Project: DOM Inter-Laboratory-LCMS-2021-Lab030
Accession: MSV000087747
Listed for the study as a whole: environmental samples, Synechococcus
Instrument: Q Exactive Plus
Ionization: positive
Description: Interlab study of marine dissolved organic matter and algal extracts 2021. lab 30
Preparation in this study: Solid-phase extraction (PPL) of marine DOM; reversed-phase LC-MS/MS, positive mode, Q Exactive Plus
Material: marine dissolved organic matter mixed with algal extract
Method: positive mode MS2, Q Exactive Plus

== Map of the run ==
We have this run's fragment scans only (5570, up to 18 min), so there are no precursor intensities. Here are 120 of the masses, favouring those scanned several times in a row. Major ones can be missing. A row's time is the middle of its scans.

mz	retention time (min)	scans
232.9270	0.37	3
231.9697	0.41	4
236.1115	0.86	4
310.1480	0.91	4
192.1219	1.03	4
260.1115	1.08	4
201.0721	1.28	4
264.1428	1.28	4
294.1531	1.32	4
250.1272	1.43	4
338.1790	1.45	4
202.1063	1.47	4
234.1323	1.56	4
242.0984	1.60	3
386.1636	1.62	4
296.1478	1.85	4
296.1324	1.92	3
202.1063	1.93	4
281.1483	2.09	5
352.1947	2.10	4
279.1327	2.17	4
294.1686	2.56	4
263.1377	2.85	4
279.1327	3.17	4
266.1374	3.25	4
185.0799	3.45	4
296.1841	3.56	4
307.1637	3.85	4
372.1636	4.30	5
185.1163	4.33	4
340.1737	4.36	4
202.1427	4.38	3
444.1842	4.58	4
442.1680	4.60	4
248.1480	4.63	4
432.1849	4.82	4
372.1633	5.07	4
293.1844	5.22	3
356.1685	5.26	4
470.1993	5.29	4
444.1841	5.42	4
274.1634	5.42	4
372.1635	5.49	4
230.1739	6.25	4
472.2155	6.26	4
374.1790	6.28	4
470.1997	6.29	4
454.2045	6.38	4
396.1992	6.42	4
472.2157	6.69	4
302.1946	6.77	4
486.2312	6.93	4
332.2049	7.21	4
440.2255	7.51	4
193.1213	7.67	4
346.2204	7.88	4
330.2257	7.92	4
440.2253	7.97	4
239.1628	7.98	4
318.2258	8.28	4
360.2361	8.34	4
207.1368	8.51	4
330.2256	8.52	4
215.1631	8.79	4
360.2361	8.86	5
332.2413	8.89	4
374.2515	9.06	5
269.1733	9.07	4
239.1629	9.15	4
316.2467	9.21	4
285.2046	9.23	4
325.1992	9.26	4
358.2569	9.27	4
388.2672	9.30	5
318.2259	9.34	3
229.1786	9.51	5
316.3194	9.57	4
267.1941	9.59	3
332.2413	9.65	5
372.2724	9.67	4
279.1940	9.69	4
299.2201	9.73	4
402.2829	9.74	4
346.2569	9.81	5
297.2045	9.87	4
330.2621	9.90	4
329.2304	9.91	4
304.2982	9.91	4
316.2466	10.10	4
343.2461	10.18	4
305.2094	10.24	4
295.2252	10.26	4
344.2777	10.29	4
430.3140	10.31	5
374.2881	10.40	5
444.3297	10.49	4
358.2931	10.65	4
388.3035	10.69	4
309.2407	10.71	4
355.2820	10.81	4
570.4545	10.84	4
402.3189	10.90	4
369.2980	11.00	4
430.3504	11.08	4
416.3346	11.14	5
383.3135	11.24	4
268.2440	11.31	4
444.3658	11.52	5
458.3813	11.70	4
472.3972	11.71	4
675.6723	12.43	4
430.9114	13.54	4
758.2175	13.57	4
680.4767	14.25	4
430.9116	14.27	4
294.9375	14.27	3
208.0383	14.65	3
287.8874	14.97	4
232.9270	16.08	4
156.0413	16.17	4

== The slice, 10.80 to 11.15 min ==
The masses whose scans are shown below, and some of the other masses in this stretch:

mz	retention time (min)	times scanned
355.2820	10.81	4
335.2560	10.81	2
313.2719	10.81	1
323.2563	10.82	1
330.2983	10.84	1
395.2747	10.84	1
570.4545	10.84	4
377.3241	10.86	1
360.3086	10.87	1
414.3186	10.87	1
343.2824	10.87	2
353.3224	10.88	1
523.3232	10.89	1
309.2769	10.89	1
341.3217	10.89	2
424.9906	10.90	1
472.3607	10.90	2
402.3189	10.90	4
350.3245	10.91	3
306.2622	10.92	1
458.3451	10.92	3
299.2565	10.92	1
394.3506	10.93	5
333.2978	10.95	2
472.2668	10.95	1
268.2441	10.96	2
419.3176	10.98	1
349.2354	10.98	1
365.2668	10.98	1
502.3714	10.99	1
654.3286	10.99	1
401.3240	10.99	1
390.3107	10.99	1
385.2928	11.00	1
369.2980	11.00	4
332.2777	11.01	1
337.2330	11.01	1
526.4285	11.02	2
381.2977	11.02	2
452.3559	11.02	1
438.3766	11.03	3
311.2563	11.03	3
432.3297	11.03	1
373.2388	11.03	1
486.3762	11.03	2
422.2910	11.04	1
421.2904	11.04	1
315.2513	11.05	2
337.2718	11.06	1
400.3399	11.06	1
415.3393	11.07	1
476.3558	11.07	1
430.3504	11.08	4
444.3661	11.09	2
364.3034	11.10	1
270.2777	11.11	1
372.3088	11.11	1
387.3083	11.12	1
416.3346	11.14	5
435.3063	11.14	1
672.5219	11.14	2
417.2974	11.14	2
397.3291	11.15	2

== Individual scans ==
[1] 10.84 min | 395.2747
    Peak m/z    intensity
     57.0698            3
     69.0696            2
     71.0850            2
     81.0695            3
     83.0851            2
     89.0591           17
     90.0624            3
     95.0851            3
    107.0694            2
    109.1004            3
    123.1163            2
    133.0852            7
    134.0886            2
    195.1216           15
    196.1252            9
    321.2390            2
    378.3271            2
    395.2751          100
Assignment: A weak lead: MG 18:1;O, C21H40O5, [M+Na]+.
Peak formulas, by exact mass: 57.0698 C4H9+ | 69.0696 C5H9+ | 71.0850 C5H11+ | 81.0695 C6H9+ | 83.0851 C6H11+ | 95.0851 C7H11+ | 107.0694 C4H11O3+ | 109.1004 C8H13+ | 123.1163 C9H15+ | 195.1216 C8H19O5+ | 321.2390 C18H34NaO3+ (C3H6O2 lost) | 395.2751 C21H40NaO5+ (precursor)

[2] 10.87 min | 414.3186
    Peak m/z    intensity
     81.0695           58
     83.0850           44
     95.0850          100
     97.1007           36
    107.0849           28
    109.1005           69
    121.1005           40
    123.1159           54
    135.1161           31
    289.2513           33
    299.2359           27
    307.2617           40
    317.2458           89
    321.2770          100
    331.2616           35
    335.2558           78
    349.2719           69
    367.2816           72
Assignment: Ion formula probably C23H44NO5+.
Peak formulas, by exact mass: 81.0695 C6H9+ | 83.0850 C6H11+ | 95.0850 C7H11+ | 97.1007 C7H13+ | 107.0849 C8H11+ | 109.1005 C8H13+ | 121.1005 C9H13+ | 123.1159 C9H15+ | 135.1161 C10H15+ | 289.2513 C20H33O+ | 299.2359 C21H31O+ | 307.2617 C20H35O2+ | 317.2458 C21H33O2+ | 321.2770 C21H37O2+ (C2H7NO3 lost) | 331.2616 C22H35O2+ | 335.2558 C21H35O3+ | 349.2719 C22H37O3+ | 367.2816 C22H39O4+ (CH5NO lost)

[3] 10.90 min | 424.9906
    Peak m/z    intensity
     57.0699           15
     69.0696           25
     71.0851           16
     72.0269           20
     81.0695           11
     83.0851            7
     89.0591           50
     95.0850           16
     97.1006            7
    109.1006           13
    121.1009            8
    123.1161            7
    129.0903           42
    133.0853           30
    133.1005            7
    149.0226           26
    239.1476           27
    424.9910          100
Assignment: By mass alone: 133.1005 C10H13+, 133.0853 C6H13O3+, 129.0903 C7H13O2+, 123.1161 C9H15+, 121.1009 C9H13+, 109.1006 C8H13+, 97.1006 C7H13+, 95.0850 C7H11+, 89.0591 C4H9O2+, 83.0851 C6H11+, 81.0695 C6H9+, 71.0851 C5H11+, 69.0696 C5H9+, 57.0699 C4H9+.

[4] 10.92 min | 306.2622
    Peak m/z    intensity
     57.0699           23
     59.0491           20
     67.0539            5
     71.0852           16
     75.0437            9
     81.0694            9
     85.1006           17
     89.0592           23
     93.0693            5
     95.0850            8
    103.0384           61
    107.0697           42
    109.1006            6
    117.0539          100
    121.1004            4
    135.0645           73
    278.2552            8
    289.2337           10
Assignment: Ion C16H36NO4+, likely [M+NH4]+ of C16H32O4; structure open.
Peak formulas, by exact mass: 57.0699 C4H9+ | 59.0491 C3H7O+ | 67.0539 C5H7+ | 71.0852 C5H11+ | 75.0437 C3H7O2+ | 81.0694 C6H9+ | 85.1006 C6H13+ | 93.0693 C7H9+ | 95.0850 C7H11+ | 103.0384 C4H7O3+ | 107.0697 C4H11O3+ | 109.1006 C8H13+ | 117.0539 C5H9O3+ | 121.1004 C9H13+ | 135.0645 C5H11O4+

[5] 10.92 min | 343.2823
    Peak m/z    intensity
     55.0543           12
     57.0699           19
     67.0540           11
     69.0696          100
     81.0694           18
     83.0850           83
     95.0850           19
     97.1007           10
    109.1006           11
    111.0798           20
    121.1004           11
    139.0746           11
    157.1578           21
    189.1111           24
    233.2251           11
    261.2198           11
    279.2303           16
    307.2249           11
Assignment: Ion C20H39O4+, likely [M+H]+ of C20H38O4; structure open.
Peak formulas, by exact mass: 55.0543 C4H7+ | 57.0699 C4H9+ | 67.0540 C5H7+ | 69.0696 C5H9+ | 81.0694 C6H9+ | 83.0850 C6H11+ | 95.0850 C7H11+ | 97.1007 C7H13+ | 109.1006 C8H13+ | 111.0798 C7H11O+ | 121.1004 C9H13+ | 139.0746 C8H11O2+ | 157.1578 C10H21O+ | 189.1111 C9H17O4+ | 233.2251 C17H29+ | 261.2198 C18H29O+ | 279.2303 C18H31O2+

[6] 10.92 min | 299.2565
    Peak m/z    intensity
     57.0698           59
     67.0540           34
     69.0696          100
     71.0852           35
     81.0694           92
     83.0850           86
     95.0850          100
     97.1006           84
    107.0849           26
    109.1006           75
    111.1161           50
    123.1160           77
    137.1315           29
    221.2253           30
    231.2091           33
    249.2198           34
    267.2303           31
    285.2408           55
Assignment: The ion is C18H35O3+.
Peak formulas, by exact mass: 57.0698 C4H9+ | 67.0540 C5H7+ | 69.0696 C5H9+ | 71.0852 C5H11+ | 81.0694 C6H9+ | 83.0850 C6H11+ | 95.0850 C7H11+ | 97.1006 C7H13+ | 107.0849 C8H11+ | 109.1006 C8H13+ | 111.1161 C8H15+ | 123.1160 C9H15+ | 137.1315 C10H17+ | 221.2253 C16H29+ (C2H6O3 lost) | 231.2091 C17H27+ | 249.2198 C17H29O+ | 267.2303 C17H31O2+ (CH4O lost) | 285.2408 C17H33O3+ (CH2 lost)

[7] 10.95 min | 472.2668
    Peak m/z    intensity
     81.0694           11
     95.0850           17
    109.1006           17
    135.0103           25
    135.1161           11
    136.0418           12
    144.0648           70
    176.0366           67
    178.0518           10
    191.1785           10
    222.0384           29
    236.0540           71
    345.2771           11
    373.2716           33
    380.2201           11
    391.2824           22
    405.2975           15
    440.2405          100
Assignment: Ion C27H38NO6+, likely [M+H]+ of C27H37NO6; structure open. This scan alone may not settle the call.
Peak formulas, by exact mass: 81.0694 C6H9+ | 95.0850 C7H11+ | 109.1006 C8H13+ | 135.1161 C10H15+ | 144.0648 C6H10NO3+ | 191.1785 C14H23+ | 222.0384 C10H8NO5+ | 236.0540 C11H10NO5+ | 373.2716 C24H37O3+ (C3HNO3 lost) | 380.2201 C24H30NO3+ (C3H8O3 lost) | 440.2405 C26H34NO5+ (CH4O lost)

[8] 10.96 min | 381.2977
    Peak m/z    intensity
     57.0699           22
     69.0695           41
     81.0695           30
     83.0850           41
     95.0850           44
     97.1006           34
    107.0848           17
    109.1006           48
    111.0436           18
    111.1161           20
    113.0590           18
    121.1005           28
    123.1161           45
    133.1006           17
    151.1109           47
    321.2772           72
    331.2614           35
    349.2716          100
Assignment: The ion is C23H41O4+.
Peak formulas, by exact mass: 57.0699 C4H9+ | 69.0695 C5H9+ | 81.0695 C6H9+ | 83.0850 C6H11+ | 95.0850 C7H11+ | 97.1006 C7H13+ | 107.0848 C8H11+ | 109.1006 C8H13+ | 111.0436 C6H7O2+ | 111.1161 C8H15+ | 113.0590 C6H9O2+ | 121.1005 C9H13+ | 123.1161 C9H15+ | 133.1006 C10H13+ | 151.1109 C10H15O+ | 321.2772 C21H37O2+ (C2H4O2 lost) | 331.2614 C22H35O2+ | 349.2716 C22H37O3+ (CH4O lost)

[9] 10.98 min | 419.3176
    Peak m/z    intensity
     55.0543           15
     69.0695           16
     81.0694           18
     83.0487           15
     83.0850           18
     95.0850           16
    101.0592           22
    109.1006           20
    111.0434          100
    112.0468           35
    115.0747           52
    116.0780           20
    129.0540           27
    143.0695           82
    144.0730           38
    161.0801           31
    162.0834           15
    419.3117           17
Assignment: Ion C22H44NO6+, likely [M+NH4]+ of C22H40O6; structure open. What was isolated is the M+1 isotope of that ion.

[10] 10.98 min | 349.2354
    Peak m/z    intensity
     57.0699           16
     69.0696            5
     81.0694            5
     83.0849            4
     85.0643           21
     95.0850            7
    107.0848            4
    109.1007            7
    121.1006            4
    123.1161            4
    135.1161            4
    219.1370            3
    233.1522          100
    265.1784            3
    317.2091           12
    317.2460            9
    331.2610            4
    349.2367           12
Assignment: Ion C21H33O4+, likely [M+H]+ of C21H32O4; structure open.
Peak formulas, by exact mass: 57.0699 C4H9+ | 69.0696 C5H9+ | 81.0694 C6H9+ | 85.0643 C5H9O+ | 95.0850 C7H11+ | 109.1007 C8H13+ | 123.1161 C9H15+ | 233.1522 C15H21O2+ | 317.2091 C20H29O3+ (CH4O lost) | 349.2367 C21H33O4+ (precursor)

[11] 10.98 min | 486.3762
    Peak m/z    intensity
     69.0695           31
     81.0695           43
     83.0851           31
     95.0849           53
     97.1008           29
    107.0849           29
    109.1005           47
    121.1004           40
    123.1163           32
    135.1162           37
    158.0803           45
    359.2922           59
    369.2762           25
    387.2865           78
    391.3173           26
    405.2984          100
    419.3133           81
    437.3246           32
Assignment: The ion is C27H52NO6+.
Peak formulas, by exact mass: 69.0695 C5H9+ | 81.0695 C6H9+ | 83.0851 C6H11+ | 95.0849 C7H11+ | 97.1008 C7H13+ | 107.0849 C8H11+ | 109.1005 C8H13+ | 121.1004 C9H13+ | 123.1163 C9H15+ | 135.1162 C10H15+ | 158.0803 C7H12NO3+ | 359.2922 C24H39O2+ | 369.2762 C25H37O2+ | 387.2865 C25H39O3+ | 405.2984 C25H41O4+ | 419.3133 C26H43O4+ | 437.3246 C26H45O5+

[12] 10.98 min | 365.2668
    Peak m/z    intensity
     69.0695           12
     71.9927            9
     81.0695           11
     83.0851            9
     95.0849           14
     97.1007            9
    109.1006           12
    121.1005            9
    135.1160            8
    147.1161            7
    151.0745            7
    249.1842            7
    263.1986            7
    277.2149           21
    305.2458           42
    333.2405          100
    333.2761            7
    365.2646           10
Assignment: The ion is C22H37O4+.
Peak formulas, by exact mass: 69.0695 C5H9+ | 81.0695 C6H9+ | 83.0851 C6H11+ | 95.0849 C7H11+ | 97.1007 C7H13+ | 109.1006 C8H13+ | 121.1005 C9H13+ | 135.1160 C10H15+ | 147.1161 C11H15+ | 151.0745 C9H11O2+ | 249.1842 C16H25O2+ | 263.1986 C17H27O2+ | 277.2149 C18H29O2+ (C4H8O2 lost) | 305.2458 C20H33O2+ (C2H4O2 lost) | 333.2405 C21H33O3+ (CH4O lost) | 365.2646 C22H37O4+ (precursor)

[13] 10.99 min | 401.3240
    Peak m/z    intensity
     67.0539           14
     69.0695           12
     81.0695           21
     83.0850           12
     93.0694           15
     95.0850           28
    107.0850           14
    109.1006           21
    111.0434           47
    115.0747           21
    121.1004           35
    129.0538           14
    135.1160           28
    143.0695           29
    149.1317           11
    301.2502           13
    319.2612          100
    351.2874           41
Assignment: Ion C23H45O5+, likely [M+H]+ of C23H44O5; structure open.
Peak formulas, by exact mass: 67.0539 C5H7+ | 69.0695 C5H9+ | 81.0695 C6H9+ | 83.0850 C6H11+ | 93.0694 C7H9+ | 95.0850 C7H11+ | 107.0850 C8H11+ | 109.1006 C8H13+ | 111.0434 C6H7O2+ | 115.0747 C6H11O2+ | 121.1004 C9H13+ | 129.0538 C6H9O3+ | 135.1160 C10H15+ | 143.0695 C7H11O3+ | 149.1317 C11H17+ | 301.2502 C21H33O+ | 319.2612 C21H35O2+ | 351.2874 C22H39O3+

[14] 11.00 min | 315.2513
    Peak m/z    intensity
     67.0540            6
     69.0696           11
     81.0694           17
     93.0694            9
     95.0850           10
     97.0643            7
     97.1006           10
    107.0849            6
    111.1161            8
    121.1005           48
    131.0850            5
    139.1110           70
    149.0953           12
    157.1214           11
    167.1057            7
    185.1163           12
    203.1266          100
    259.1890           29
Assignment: Level 2: Dibutyl sebacate | C18H34O4 | [M+H]+ | CCCCOC(=O)CCCCCCCCC(=O)OCCCC.
Peak formulas, by exact mass: 67.0540 C5H7+ | 69.0696 C5H9+ | 81.0694 C6H9+ | 93.0694 C7H9+ | 95.0850 C7H11+ | 97.0643 C6H9O+ | 97.1006 C7H13+ | 107.0849 C8H11+ | 111.1161 C8H15+ | 121.1005 C9H13+ | 131.0850 C10H11+ | 139.1110 C9H15O+ | 149.0953 C10H13O+ | 157.1214 C9H17O2+ (piece *CCCCC(=O)OCCCC) | 167.1057 C10H15O2+ | 185.1163 C10H17O3+ | 203.1266 C10H19O4+ | 259.1890 C14H27O4+ (piece *OC(=O)CCCCCCCCC(=O)OCCCC)

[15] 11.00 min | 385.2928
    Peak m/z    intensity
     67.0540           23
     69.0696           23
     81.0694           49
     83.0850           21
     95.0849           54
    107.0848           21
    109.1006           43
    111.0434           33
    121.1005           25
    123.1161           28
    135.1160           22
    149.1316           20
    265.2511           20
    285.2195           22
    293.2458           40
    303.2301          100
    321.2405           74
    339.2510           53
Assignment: The ion is C22H41O5+.
Peak formulas, by exact mass: 67.0540 C5H7+ | 69.0696 C5H9+ | 81.0694 C6H9+ | 83.0850 C6H11+ | 95.0849 C7H11+ | 107.0848 C8H11+ | 109.1006 C8H13+ | 111.0434 C6H7O2+ | 121.1005 C9H13+ | 123.1161 C9H15+ | 135.1160 C10H15+ | 149.1316 C11H17+ | 265.2511 C18H33O+ | 285.2195 C20H29O+ | 293.2458 C19H33O2+ (C3H8O3 lost) | 303.2301 C20H31O2+ | 321.2405 C20H33O3+ | 339.2510 C20H35O4+ (C2H6O lost)

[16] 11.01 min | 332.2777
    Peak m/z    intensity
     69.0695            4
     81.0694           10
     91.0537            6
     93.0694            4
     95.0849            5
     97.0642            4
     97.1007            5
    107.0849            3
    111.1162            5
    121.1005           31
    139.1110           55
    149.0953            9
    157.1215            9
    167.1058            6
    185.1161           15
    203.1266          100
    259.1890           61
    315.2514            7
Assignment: Comes out with scan 14, and the two masses fit one molecule, C18H34O4, as [M+H]+ there and [M+NH4]+ here. Dibutyl sebacate, CCCCOC(=O)CCCCCCCCC(=O)OCCCC; C18H34O4, [M+NH4]+. No standard was run. Class: Fatty Acyls.
Peak formulas, by exact mass: 69.0695 C5H9+ | 81.0694 C6H9+ | 91.0537 C7H7+ | 95.0849 C7H11+ | 97.1007 C7H13+ | 111.1162 C8H15+ | 121.1005 C9H13+ | 139.1110 C9H15O+ | 149.0953 C10H13O+ | 157.1215 C9H17O2+ (piece *CCCCC(=O)OCCCC) | 167.1058 C10H15O2+ | 203.1266 C10H19O4+ | 259.1890 C14H27O4+ (piece *OC(=O)CCCCCCCCC(=O)OCCCC) | 315.2514 C18H35O4+ (NH3 lost)
Structure candidates for C18H34O4 [M+NH4]+, most likely first: Dibutyl sebacate, CCCCOC(=O)CCCCCCCCC(=O)OCCCC, p=0.94 | other, p=0.06

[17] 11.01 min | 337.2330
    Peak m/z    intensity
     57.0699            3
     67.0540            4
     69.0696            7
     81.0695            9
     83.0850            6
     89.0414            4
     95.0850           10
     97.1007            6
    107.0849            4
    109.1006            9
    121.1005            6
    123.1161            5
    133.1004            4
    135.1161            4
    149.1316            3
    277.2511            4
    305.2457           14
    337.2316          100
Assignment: Comes out with scan 14, and the two masses fit one molecule, C18H34O4, as [M+H]+ there and [M+Na]+ here. The ion is then C18H34NaO4+.
Peak formulas, by exact mass: 57.0699 C4H9+ | 67.0540 C5H7+ | 69.0696 C5H9+ | 81.0695 C6H9+ | 83.0850 C6H11+ | 95.0850 C7H11+ | 97.1007 C7H13+ | 107.0849 C8H11+ | 109.1006 C8H13+ | 121.1005 C9H13+ | 123.1161 C9H15+ | 133.1004 C10H13+ | 135.1161 C10H15+ | 149.1316 C11H17+ | 337.2316 C18H34NaO4+ (precursor)

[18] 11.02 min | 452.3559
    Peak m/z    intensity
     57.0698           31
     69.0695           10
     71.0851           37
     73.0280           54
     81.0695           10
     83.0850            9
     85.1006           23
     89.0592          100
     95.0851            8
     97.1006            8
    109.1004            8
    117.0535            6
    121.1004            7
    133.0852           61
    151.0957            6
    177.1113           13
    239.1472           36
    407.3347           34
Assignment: Ion C23H50NO7+, likely [M+NH4]+ of C23H46O7; structure open.
Peak formulas, by exact mass: 57.0698 C4H9+ | 69.0695 C5H9+ | 71.0851 C5H11+ | 73.0280 C3H5O2+ | 81.0695 C6H9+ | 83.0850 C6H11+ | 85.1006 C6H13+ | 89.0592 C4H9O2+ | 95.0851 C7H11+ | 97.1006 C7H13+ | 109.1004 C8H13+ | 117.0535 C5H9O3+ | 121.1004 C9H13+ | 133.0852 C6H13O3+ | 151.0957 C6H15O4+ | 177.1113 C8H17O4+ | 239.1472 C10H23O6+ | 407.3347 C22H47O6+ (CH3NO lost)
Structure candidates for C23H46O7 [M+NH4]+, most likely first: CCCCCCCCCCCCOCCOCCOCCOCCOCCOC=O (in silico), p=0.09 | C=CCCCCCCCCCOCCOCCOCCOCCOCCOCCO, p=0.07 | other, p=0.84

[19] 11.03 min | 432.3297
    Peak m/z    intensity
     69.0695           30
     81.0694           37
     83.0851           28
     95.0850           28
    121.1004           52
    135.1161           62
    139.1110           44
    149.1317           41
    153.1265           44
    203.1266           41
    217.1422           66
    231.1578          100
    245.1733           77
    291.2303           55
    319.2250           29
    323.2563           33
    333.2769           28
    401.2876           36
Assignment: Ion C23H46NO6+, likely [M+NH4]+ of C23H42O6; structure open.
Peak formulas, by exact mass: 69.0695 C5H9+ | 81.0694 C6H9+ | 83.0851 C6H11+ | 95.0850 C7H11+ | 121.1004 C9H13+ | 135.1161 C10H15+ | 139.1110 C9H15O+ | 149.1317 C11H17+ | 153.1265 C10H17O+ | 203.1266 C10H19O4+ | 217.1422 C11H21O4+ | 231.1578 C12H23O4+ | 245.1733 C13H25O4+ | 319.2250 C20H31O3+ | 323.2563 C20H35O3+ | 333.2769 C22H37O2+ | 401.2876 C22H41O6+ (CH5N lost)

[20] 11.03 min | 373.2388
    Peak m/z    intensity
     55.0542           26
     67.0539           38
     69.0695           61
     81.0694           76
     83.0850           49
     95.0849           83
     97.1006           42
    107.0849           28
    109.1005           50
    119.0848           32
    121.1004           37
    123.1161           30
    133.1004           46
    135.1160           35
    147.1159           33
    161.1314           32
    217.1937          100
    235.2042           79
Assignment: Formula candidates: C20H37O4S+ 0.60. The first would be C20H36O4S as [M+H]+. Under C20H37O4S+: assigned product ions: 235.2042 C16H27O+, 217.1937 C16H25+, 161.1314 C12H17+, 147.1159 C11H15+, 135.1160 C10H15+, 133.1004 C10H13+, 123.1161 C9H15+, 121.1004 C9H13+, 119.0848 C9H11+, 109.1005 C8H13+, 107.0849 C8H11+, 97.1006 C7H13+, 95.0849 C7H11+, 83.0850 C6H11+, 81.0694 C6H9+, 69.0695 C5H9+, 67.0539 C5H7+, 55.0542 C4H7+.

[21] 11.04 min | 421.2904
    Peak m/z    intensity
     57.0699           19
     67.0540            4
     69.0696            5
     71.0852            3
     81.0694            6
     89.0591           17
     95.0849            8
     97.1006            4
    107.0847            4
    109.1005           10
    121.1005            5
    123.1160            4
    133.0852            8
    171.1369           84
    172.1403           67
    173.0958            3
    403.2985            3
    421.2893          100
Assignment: Ion formula probably C23H42NaO5+.
Peak formulas, by exact mass: 57.0699 C4H9+ | 67.0540 C5H7+ | 69.0696 C5H9+ | 71.0852 C5H11+ | 81.0694 C6H9+ | 95.0849 C7H11+ | 97.1006 C7H13+ | 107.0847 C8H11+ | 109.1005 C8H13+ | 121.1005 C9H13+ | 123.1160 C9H15+ | 171.1369 C10H19O2+ | 421.2893 C23H42NaO5+ (precursor)

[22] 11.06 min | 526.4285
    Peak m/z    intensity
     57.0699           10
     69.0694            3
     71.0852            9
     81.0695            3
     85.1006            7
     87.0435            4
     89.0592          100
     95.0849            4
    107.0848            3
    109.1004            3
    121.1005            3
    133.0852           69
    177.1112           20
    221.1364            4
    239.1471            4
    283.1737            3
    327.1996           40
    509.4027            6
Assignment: Ion C27H60NO8+, likely [M+NH4]+ of C27H56O8; structure open.
Peak formulas, by exact mass: 57.0699 C4H9+ | 71.0852 C5H11+ | 85.1006 C6H13+ | 95.0849 C7H11+ | 327.1996 C14H31O8+ | 509.4027 C27H57O8+ (NH3 lost)
Structure candidates for C27H56O8 [M+NH4]+, most likely first: CCCCCCCCCCCCCOCCOCCOCCOCCOCCOCCOCCO, p=0.19 | CCCCCCCCCCCC(C)OCCOCCOCCOCCOCCOCCOCCO (in silico), p=0.10 | other, p=0.71

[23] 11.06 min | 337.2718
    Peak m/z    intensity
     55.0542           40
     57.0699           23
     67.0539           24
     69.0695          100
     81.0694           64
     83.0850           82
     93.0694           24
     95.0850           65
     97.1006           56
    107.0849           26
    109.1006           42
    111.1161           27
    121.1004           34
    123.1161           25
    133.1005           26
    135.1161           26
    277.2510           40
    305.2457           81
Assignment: The ion is C21H37O3+.
Peak formulas, by exact mass: 55.0542 C4H7+ | 57.0699 C4H9+ | 67.0539 C5H7+ | 69.0695 C5H9+ | 81.0694 C6H9+ | 83.0850 C6H11+ | 93.0694 C7H9+ | 95.0850 C7H11+ | 97.1006 C7H13+ | 107.0849 C8H11+ | 109.1006 C8H13+ | 111.1161 C8H15+ | 121.1004 C9H13+ | 123.1161 C9H15+ | 133.1005 C10H13+ | 135.1161 C10H15+ | 277.2510 C19H33O+ (C2H4O2 lost) | 305.2457 C20H33O2+ (CH4O lost)

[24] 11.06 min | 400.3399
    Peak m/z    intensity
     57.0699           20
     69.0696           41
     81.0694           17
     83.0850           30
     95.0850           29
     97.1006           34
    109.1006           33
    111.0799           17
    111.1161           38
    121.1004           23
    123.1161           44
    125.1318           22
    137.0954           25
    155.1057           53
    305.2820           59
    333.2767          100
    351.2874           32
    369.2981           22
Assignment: The ion is C23H46NO4+.
Peak formulas, by exact mass: 57.0699 C4H9+ | 69.0696 C5H9+ | 81.0694 C6H9+ | 83.0850 C6H11+ | 95.0850 C7H11+ | 97.1006 C7H13+ | 109.1006 C8H13+ | 111.0799 C7H11O+ | 111.1161 C8H15+ | 121.1004 C9H13+ | 123.1161 C9H15+ | 125.1318 C9H17+ | 137.0954 C9H13O+ | 155.1057 C9H15O2+ | 305.2820 C21H37O+ | 333.2767 C22H37O2+ | 351.2874 C22H39O3+ | 369.2981 C22H41O4+ (CH5N lost)

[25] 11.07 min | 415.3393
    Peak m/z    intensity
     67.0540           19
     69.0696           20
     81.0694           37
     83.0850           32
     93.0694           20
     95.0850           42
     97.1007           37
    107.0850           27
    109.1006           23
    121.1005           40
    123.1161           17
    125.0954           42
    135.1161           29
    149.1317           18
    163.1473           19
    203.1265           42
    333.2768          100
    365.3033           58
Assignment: Ion C24H47O5+, likely [M+H]+ of C24H46O5; structure open.
Peak formulas, by exact mass: 67.0540 C5H7+ | 69.0696 C5H9+ | 81.0694 C6H9+ | 83.0850 C6H11+ | 93.0694 C7H9+ | 95.0850 C7H11+ | 97.1007 C7H13+ | 107.0850 C8H11+ | 109.1006 C8H13+ | 121.1005 C9H13+ | 123.1161 C9H15+ | 125.0954 C8H13O+ | 135.1161 C10H15+ | 149.1317 C11H17+ | 163.1473 C12H19+ | 203.1265 C10H19O4+ | 333.2768 C22H37O2+ | 365.3033 C23H41O3+

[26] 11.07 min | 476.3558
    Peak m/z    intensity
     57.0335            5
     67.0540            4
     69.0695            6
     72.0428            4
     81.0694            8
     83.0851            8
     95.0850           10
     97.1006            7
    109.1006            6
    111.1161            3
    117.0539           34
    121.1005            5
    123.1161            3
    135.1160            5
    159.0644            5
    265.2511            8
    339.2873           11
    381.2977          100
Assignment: Ion C25H50NO7+, likely [M+NH4]+ of C25H46O7; structure open.
Peak formulas, by exact mass: 57.0335 C3H5O+ | 67.0540 C5H7+ | 69.0695 C5H9+ | 81.0694 C6H9+ | 83.0851 C6H11+ | 95.0850 C7H11+ | 97.1006 C7H13+ | 109.1006 C8H13+ | 117.0539 C5H9O3+ | 121.1005 C9H13+ | 135.1160 C10H15+ | 159.0644 C7H11O4+ | 265.2511 C18H33O+ | 339.2873 C21H39O3+ | 381.2977 C23H41O4+
Structure candidates for C25H46O7 [M+NH4]+, most likely first: CCCCCCCCCCCCCCCC(CC(=O)OC(CO)COC(C)=O)OC(C)=O, p=0.09 | other, p=0.91

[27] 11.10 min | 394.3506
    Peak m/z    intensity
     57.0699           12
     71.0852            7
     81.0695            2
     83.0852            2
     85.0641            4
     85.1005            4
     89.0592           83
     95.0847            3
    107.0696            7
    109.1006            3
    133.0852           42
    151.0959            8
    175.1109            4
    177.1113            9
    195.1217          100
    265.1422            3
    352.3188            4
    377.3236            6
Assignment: Ion C21H48NO5+, likely [M+NH4]+ of C21H44O5; structure open.
Peak formulas, by exact mass: 57.0699 C4H9+ | 71.0852 C5H11+ | 85.1005 C6H13+ | 107.0696 C4H11O3+ | 151.0959 C6H15O4+ | 195.1217 C8H19O5+ | 377.3236 C21H45O5+ (NH3 lost)

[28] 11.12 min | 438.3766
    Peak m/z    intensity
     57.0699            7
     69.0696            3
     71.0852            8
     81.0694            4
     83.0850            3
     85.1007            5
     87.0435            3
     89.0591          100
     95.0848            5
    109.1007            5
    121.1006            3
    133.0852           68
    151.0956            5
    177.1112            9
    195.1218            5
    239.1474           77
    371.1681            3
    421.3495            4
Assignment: Ion C23H52NO6+, likely [M+NH4]+ of C23H48O6; structure open.
Peak formulas, by exact mass: 57.0699 C4H9+ | 71.0852 C5H11+ | 85.1007 C6H13+ | 95.0848 C7H11+ | 109.1007 C8H13+ | 151.0956 C6H15O4+ | 195.1218 C8H19O5+ | 239.1474 C10H23O6+ | 421.3495 C23H49O6+ (NH3 lost)
Structure candidates for C23H48O6 [M+NH4]+, most likely first: 2-[2-[2-[2-(2-tridecoxyethoxy)ethoxy]ethoxy]ethoxy]ethanol, CCCCCCCCCCCCCOCCOCCOCCOCCOCCO, p=0.22 | CCCCCCCCCCCC(C)OCCOCCOCCOCCOCCO (in silico), p=0.05 | other, p=0.73

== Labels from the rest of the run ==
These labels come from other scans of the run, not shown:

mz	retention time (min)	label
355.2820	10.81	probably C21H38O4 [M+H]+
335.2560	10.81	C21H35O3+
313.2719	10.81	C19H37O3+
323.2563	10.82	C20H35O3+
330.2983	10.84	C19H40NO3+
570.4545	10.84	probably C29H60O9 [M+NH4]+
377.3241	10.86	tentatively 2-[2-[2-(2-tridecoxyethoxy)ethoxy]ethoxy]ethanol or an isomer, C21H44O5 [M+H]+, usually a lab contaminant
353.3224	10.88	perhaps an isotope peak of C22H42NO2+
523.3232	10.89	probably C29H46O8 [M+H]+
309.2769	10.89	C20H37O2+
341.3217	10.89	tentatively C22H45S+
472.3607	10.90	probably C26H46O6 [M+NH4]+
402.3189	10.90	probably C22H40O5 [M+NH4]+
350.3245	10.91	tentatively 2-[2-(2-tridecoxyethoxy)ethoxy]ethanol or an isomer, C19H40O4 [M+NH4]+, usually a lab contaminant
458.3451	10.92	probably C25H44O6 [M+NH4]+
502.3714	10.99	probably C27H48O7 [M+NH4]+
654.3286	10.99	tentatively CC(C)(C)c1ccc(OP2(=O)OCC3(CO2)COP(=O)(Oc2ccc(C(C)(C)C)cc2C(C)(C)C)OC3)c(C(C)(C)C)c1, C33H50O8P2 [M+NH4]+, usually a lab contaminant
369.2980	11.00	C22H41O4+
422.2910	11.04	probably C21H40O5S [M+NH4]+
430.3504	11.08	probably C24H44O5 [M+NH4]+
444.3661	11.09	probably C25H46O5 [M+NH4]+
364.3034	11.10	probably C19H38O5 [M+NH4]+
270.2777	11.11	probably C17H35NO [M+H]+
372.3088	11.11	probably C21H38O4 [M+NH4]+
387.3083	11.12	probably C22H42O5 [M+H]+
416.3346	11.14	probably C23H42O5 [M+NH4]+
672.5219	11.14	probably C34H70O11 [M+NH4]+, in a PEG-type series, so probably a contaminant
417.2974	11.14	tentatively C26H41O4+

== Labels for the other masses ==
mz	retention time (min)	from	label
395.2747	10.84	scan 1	tentatively MG 18:1;O, C21H40O5 [M+Na]+
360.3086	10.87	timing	probably [M+NH4]+ of the molecule that gives 343.2824 (C20H38O4)
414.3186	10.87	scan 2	tentatively C23H44NO5+
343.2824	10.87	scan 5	probably C20H38O4 [M+H]+
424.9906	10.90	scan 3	not assigned
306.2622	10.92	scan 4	probably C16H32O4 [M+NH4]+
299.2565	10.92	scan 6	C18H35O3+
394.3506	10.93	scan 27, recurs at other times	probably C21H44O5 [M+NH4]+ (perhaps background, or a peak's tail)
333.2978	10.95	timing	probably [M+H]+ of the molecule that gives 350.3245 (tentatively 2-[2-(2-tridecoxyethoxy)ethoxy]ethanol or an isomer), usually a lab contaminant
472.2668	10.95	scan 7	probably C27H37NO6 [M+H]+
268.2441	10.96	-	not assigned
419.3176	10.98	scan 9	perhaps an isotope peak of C22H44NO6+
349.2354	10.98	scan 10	probably C21H32O4 [M+H]+
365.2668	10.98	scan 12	C22H37O4+
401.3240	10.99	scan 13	probably C23H44O5 [M+H]+
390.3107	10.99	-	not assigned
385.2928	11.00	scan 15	C22H41O5+
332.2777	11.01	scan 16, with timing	probably [M+NH4]+ of the molecule that gives 315.2513 (putatively Dibutyl sebacate), usually a lab contaminant
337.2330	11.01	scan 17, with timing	probably [M+Na]+ of the molecule that gives 315.2513 (putatively Dibutyl sebacate), usually a lab contaminant
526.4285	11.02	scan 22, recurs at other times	probably C27H56O8 [M+NH4]+ (perhaps background, or a peak's tail)
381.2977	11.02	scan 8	C23H41O4+
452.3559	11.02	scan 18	probably C23H46O7 [M+NH4]+
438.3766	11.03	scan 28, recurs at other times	probably C23H48O6 [M+NH4]+ (perhaps background, or a peak's tail)
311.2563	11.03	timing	probably [M+H-2H2O]+ of the molecule that gives 364.3034 (C19H38O5)
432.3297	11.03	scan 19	probably C23H42O6 [M+NH4]+, in a PEG-type series, so probably a contaminant
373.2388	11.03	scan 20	not assigned
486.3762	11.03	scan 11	C27H52NO6+
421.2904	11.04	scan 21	tentatively C23H42NaO5+
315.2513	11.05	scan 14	putatively Dibutyl sebacate, C18H34O4 [M+H]+, usually a lab contaminant
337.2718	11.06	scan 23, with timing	probably [M+H-H2O]+ of the molecule that gives 372.3088 (C21H38O4)
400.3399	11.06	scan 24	C23H46NO4+
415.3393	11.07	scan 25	probably C24H46O5 [M+H]+
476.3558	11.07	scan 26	probably C25H46O7 [M+NH4]+, in a PEG-type series, so probably a contaminant
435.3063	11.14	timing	probably [M+Na]+ of the molecule that gives 430.3504 (C24H44O5)
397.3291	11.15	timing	probably [M+H-H2O]+ of the molecule that gives 415.3393 (C24H46O5)

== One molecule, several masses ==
- At 10.87 min, 2 masses probably come from one molecule, C20H38O4: 343.2824 [M+H]+ and 360.3086 [M+NH4]+.
- At 10.91 min, 2 masses probably come from one molecule, tentatively 2-[2-(2-tridecoxyethoxy)ethoxy]ethanol or an isomer (C19H40O4), usually a lab contaminant: 350.3245 [M+NH4]+ and 333.2978 [M+H]+.
- At 11.05 min, 3 masses probably come from one molecule, putatively Dibutyl sebacate (C18H34O4), usually a lab contaminant: 315.2513 [M+H]+, 337.2330 [M+Na]+ and 332.2777 [M+NH4]+.
- At 11.07 min, 2 masses probably come from one molecule, C24H46O5: 415.3393 [M+H]+ and 397.3291 [M+H-H2O]+.
- At 11.08 min, 2 masses probably come from one molecule, C24H44O5: 430.3504 [M+NH4]+ and 435.3063 [M+Na]+.
- At 11.10 min, 2 masses probably come from one molecule, C19H38O5: 364.3034 [M+NH4]+ and 311.2563 [M+H-2H2O]+.
- At 11.11 min, 2 masses probably come from one molecule, C21H38O4: 372.3088 [M+NH4]+ and 337.2718 [M+H-H2O]+.